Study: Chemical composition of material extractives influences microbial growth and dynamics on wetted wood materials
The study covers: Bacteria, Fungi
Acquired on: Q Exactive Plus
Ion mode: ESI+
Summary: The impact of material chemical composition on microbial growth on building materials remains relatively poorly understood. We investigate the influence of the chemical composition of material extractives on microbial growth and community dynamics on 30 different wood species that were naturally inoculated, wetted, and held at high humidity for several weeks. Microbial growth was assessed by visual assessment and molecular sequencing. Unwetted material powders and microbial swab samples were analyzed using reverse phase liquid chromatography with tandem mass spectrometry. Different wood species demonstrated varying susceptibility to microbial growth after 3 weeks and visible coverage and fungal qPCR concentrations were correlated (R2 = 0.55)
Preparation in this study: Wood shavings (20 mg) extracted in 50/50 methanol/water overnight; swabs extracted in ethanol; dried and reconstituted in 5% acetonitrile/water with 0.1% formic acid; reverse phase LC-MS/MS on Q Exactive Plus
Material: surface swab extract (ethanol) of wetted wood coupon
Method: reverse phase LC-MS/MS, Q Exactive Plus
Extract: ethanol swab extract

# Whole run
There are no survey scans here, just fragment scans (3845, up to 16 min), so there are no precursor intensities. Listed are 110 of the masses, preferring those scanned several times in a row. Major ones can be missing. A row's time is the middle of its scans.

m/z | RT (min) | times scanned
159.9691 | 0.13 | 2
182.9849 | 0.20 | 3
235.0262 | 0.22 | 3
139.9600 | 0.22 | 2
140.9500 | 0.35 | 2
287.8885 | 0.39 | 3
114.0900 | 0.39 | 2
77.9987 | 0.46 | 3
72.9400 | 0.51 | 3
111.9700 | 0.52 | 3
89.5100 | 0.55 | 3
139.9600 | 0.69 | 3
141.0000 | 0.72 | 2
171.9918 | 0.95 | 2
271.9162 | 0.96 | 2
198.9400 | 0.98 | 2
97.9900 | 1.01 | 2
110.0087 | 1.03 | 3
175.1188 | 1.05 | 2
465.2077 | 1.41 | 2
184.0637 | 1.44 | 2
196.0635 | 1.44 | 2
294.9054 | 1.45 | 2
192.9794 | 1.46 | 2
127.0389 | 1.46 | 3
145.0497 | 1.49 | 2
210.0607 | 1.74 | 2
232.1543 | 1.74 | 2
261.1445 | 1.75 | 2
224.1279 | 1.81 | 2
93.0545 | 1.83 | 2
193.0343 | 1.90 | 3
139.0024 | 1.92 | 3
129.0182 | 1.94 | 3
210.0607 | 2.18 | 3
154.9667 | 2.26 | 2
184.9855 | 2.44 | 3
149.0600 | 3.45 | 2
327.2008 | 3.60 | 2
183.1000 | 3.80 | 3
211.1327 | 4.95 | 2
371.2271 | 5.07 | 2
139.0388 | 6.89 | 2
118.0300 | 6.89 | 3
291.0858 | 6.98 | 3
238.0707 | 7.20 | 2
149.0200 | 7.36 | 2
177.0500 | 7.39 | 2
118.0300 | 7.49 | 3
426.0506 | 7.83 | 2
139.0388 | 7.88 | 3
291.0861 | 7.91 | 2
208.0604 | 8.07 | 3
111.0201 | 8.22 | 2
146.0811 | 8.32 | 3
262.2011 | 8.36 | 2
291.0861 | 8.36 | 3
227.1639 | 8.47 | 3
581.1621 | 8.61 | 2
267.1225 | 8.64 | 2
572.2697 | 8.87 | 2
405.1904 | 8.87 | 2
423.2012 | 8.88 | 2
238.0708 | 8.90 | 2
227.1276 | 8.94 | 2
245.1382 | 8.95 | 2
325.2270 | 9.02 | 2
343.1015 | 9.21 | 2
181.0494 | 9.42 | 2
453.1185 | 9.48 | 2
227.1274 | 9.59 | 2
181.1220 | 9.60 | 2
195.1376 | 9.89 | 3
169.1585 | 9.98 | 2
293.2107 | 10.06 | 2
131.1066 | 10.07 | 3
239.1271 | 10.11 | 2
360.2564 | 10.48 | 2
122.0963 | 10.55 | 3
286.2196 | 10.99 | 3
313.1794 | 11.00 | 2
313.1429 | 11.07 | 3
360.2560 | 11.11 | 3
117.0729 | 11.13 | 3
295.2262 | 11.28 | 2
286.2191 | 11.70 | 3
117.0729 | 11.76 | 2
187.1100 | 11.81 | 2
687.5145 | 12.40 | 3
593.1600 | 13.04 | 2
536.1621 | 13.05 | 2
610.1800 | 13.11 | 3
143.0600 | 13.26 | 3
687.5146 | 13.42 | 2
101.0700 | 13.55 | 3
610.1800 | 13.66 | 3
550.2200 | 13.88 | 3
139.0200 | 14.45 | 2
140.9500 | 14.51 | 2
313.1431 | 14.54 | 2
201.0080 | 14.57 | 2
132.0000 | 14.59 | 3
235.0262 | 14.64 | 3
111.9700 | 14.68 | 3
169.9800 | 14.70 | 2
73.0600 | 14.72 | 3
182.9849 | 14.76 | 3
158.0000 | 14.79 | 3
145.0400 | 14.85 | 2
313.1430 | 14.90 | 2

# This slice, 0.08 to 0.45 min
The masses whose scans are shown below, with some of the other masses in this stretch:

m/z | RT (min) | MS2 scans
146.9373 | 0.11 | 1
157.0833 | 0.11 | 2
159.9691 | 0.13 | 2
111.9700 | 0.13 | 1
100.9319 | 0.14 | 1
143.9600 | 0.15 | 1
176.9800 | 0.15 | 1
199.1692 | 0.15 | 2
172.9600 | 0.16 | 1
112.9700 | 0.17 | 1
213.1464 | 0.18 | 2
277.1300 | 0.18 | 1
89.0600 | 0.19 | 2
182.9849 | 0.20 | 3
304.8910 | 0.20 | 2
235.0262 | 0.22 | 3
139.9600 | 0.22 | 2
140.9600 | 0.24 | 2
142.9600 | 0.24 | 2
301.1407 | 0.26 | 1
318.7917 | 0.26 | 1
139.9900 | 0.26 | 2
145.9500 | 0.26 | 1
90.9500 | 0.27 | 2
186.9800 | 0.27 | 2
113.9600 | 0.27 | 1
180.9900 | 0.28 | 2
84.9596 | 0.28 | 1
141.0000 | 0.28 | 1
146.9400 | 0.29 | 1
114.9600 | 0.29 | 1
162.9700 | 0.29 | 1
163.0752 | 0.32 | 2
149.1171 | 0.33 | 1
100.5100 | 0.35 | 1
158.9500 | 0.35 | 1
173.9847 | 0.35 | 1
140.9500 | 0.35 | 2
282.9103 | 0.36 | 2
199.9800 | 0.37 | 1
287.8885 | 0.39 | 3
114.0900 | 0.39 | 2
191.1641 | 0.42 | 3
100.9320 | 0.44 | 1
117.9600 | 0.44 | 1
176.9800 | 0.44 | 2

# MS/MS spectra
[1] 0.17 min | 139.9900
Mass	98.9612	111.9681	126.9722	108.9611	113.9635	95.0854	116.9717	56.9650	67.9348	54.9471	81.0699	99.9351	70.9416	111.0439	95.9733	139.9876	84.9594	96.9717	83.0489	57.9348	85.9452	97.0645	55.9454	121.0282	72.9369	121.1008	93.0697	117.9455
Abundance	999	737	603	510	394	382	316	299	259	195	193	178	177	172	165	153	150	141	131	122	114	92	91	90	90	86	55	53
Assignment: Likely inorganic or metal-containing ion. This scan alone may not settle the call.

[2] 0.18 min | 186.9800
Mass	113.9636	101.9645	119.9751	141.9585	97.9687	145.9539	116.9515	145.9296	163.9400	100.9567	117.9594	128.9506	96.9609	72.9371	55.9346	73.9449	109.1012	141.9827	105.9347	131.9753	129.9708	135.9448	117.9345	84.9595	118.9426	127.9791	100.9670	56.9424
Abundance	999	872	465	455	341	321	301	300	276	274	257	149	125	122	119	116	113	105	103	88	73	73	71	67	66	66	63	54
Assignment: Likely inorganic or metal-containing ion.

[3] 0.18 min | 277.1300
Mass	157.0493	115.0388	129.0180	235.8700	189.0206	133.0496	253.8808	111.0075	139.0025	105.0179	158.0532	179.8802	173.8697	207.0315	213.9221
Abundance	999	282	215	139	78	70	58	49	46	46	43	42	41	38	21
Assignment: [M+H]+ of C12H20O7; a weak lead is Triethyl citrate, CCOC(=O)CC(O)(CC(=O)OCC)C(=O)OCC or something close to it. Class: Carboxylic acids and derivatives.
Structure candidates for C12H20O7 [M+H]+, most likely first: 37% Triethyl citrate, CCOC(=O)CC(O)(CC(=O)OCC)C(=O)OCC | 3% triethyl 1-hydroxypropane-1,2,3-tricarboxylate, CCOC(=O)CC(C(=O)OCC)C(O)C(=O)OCC | 3% 2,5-diethoxy-3-ethoxycarbonyl-5-oxopentanoic acid, CCOC(=O)CC(C(=O)OCC)C(OCC)C(=O)O | 57% none of these

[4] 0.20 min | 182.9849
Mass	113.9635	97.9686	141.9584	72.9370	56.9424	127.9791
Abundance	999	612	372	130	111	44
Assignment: Likely inorganic or metal-containing ion.

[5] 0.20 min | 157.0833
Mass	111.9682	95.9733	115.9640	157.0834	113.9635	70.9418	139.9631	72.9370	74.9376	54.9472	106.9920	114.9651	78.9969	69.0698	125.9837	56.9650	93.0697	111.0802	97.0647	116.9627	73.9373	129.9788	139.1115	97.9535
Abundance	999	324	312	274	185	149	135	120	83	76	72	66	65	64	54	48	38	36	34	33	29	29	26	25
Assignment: Ion formula probably C6H14NaO3+. This ion alone may not settle the call. Much of the strong signal is not assigned to this ion.

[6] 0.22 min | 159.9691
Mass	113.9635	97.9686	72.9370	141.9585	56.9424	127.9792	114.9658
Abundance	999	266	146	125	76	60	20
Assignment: Likely inorganic or metal-containing ion.

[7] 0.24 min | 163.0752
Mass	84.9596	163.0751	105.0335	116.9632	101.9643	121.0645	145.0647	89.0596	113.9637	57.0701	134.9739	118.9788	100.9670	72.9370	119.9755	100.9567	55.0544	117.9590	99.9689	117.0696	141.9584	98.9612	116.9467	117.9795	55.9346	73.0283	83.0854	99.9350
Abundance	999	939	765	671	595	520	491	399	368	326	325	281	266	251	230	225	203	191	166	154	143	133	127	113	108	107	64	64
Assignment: Likely formula C10H10O2 ([M+H]+, ion C10H11O2+). Much of the strong signal is not assigned to this ion.

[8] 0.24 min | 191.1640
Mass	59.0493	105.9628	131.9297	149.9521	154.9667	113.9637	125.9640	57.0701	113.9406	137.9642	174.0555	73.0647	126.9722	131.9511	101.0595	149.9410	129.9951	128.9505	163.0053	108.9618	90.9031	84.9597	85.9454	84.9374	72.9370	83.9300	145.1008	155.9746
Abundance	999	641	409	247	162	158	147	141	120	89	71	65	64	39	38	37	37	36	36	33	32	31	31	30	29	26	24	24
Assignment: Likely formula C10H22O3 ([M+H]+, ion C10H23O3+). Much of the strong signal is not assigned to this ion.

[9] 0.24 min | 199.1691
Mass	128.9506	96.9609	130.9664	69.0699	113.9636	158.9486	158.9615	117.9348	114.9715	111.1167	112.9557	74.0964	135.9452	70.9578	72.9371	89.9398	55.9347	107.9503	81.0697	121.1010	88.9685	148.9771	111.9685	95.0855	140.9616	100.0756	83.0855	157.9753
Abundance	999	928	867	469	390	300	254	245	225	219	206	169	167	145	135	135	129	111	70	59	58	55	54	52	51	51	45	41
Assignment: Ion formula probably C12H23O2+. Much of the strong signal is not assigned to this ion.

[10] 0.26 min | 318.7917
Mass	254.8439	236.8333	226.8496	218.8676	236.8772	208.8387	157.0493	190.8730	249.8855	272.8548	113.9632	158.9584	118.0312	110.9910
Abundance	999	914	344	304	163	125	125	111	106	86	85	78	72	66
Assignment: Likely inorganic or metal-containing ion.

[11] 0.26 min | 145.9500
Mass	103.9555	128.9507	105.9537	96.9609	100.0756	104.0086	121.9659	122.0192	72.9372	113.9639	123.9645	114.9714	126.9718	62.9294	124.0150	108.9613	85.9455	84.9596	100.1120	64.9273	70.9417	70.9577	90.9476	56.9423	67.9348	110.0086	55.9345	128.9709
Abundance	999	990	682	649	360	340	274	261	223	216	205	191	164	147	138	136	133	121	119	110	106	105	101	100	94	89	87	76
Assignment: Likely inorganic or metal-containing ion.

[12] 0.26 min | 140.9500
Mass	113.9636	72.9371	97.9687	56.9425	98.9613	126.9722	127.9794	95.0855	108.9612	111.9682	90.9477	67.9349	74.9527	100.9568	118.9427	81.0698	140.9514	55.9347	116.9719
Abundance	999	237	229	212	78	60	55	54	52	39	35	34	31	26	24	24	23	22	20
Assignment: Likely inorganic or metal-containing ion.

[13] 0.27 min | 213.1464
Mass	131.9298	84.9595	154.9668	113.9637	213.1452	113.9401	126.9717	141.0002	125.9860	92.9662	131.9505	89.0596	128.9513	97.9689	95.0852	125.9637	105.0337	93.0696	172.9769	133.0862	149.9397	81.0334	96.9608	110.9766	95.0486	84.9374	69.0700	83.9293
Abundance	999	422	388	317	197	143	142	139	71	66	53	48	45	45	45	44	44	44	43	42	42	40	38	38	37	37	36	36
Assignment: Ion formula probably C10H22NaO3+. This ion alone may not settle the call. Much of the strong signal is not assigned to this ion.

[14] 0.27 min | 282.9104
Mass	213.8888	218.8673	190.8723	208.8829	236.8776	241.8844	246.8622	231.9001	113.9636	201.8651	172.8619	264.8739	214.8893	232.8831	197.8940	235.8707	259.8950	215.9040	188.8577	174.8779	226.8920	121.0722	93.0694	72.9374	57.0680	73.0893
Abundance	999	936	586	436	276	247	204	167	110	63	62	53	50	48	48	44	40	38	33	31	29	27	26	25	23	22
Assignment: Likely inorganic or metal-containing ion.

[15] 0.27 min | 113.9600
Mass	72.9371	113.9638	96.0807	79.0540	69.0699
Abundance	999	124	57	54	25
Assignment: Likely inorganic or metal-containing ion.

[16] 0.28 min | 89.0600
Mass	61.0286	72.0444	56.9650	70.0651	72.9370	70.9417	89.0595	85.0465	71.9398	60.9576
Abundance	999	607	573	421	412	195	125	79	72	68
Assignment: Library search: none. No confident formula. Mass differences fit C2H4 to 61.0286. By mass alone: 61.0286 C2H5O2+.

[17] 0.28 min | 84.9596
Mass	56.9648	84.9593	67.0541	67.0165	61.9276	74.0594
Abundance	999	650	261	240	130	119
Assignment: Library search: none. No confident formula. Mass differences fit CO to 56.9648.

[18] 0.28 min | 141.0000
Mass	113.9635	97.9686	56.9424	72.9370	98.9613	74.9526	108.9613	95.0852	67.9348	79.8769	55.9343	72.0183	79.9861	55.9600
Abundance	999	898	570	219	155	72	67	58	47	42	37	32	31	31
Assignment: Likely inorganic or metal-containing ion.

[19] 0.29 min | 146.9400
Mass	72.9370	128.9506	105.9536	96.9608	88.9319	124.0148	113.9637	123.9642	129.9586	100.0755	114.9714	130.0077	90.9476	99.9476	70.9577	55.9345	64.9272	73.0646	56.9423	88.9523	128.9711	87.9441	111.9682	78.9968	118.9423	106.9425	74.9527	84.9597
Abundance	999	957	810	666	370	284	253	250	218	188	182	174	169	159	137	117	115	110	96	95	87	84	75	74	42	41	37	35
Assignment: Likely inorganic or metal-containing ion.

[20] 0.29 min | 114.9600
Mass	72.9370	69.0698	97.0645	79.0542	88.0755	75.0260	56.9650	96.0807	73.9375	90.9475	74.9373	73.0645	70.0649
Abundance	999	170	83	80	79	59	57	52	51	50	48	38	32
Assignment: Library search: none. No confident formula.

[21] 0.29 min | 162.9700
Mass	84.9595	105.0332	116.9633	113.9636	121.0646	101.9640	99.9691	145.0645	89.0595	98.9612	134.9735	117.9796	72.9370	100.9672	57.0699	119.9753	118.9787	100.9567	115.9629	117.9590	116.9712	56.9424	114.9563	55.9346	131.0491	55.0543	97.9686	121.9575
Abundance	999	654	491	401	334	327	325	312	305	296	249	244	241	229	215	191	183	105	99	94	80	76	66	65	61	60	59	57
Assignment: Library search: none. No confident formula. Mass differences fit CO to 134.9735, CO2 to 118.9787, CH2O2 to 116.9633.

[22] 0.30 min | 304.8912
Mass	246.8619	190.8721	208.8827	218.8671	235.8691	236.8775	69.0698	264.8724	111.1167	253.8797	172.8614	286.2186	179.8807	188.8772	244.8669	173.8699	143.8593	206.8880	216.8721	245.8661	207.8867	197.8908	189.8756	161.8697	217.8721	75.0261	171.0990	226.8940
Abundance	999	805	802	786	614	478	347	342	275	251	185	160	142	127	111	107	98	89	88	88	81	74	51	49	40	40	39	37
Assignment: Likely inorganic or metal-containing ion.

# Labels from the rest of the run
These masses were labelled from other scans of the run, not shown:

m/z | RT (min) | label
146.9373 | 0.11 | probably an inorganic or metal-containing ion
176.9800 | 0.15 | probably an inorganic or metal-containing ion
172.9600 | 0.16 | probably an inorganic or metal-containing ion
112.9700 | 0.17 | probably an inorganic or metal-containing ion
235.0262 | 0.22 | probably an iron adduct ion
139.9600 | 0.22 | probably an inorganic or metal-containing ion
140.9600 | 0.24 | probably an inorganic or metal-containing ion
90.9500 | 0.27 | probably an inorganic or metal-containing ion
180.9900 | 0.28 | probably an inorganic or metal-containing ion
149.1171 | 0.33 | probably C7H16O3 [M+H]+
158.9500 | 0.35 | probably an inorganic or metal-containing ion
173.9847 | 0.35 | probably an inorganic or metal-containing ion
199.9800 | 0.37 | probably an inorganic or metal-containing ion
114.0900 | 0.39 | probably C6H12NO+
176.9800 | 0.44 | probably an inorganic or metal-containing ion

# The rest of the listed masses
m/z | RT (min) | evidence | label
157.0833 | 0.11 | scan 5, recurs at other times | tentatively C6H14NaO3+ (the spectrum may be mixed) (perhaps background, or a peak's tail)
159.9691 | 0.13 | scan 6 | probably an inorganic or metal-containing ion
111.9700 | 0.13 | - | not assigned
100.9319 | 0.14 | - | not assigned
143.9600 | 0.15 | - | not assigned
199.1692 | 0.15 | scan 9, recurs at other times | tentatively C12H23O2+ (the spectrum may be mixed) (perhaps background, or a peak's tail)
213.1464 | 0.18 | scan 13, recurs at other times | tentatively C10H22NaO3+ (the spectrum may be mixed) (perhaps background, or a peak's tail)
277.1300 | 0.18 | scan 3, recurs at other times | tentatively Triethyl citrate or an isomer, C12H20O7 [M+H]+, usually a lab contaminant (perhaps background, or a peak's tail)
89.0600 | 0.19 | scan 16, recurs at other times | not assigned (perhaps background, or a peak's tail)
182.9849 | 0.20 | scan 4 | probably an inorganic or metal-containing ion
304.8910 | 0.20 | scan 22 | probably an inorganic or metal-containing ion
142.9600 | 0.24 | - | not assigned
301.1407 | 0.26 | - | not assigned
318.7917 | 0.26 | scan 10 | probably an inorganic or metal-containing ion
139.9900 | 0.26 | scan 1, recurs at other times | probably an inorganic or metal-containing ion (perhaps background, or a peak's tail)
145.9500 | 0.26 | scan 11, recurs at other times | probably an inorganic or metal-containing ion (perhaps background, or a peak's tail)
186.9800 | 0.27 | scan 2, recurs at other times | probably an inorganic or metal-containing ion (perhaps background, or a peak's tail)
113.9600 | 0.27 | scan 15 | probably an inorganic or metal-containing ion
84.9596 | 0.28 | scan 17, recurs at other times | not assigned (perhaps background, or a peak's tail)
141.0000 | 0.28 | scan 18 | probably an inorganic or metal-containing ion
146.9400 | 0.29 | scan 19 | probably an inorganic or metal-containing ion
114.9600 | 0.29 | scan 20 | not assigned
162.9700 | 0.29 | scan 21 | not assigned
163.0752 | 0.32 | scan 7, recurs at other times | probably C10H10O2 [M+H]+ (the spectrum may be mixed) (perhaps background, or a peak's tail)
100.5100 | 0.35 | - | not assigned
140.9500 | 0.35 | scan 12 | probably an inorganic or metal-containing ion
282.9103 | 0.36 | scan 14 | probably an inorganic or metal-containing ion
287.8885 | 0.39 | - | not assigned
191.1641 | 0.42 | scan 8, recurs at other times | probably C10H22O3 [M+H]+ (the spectrum may be mixed) (perhaps background, or a peak's tail)
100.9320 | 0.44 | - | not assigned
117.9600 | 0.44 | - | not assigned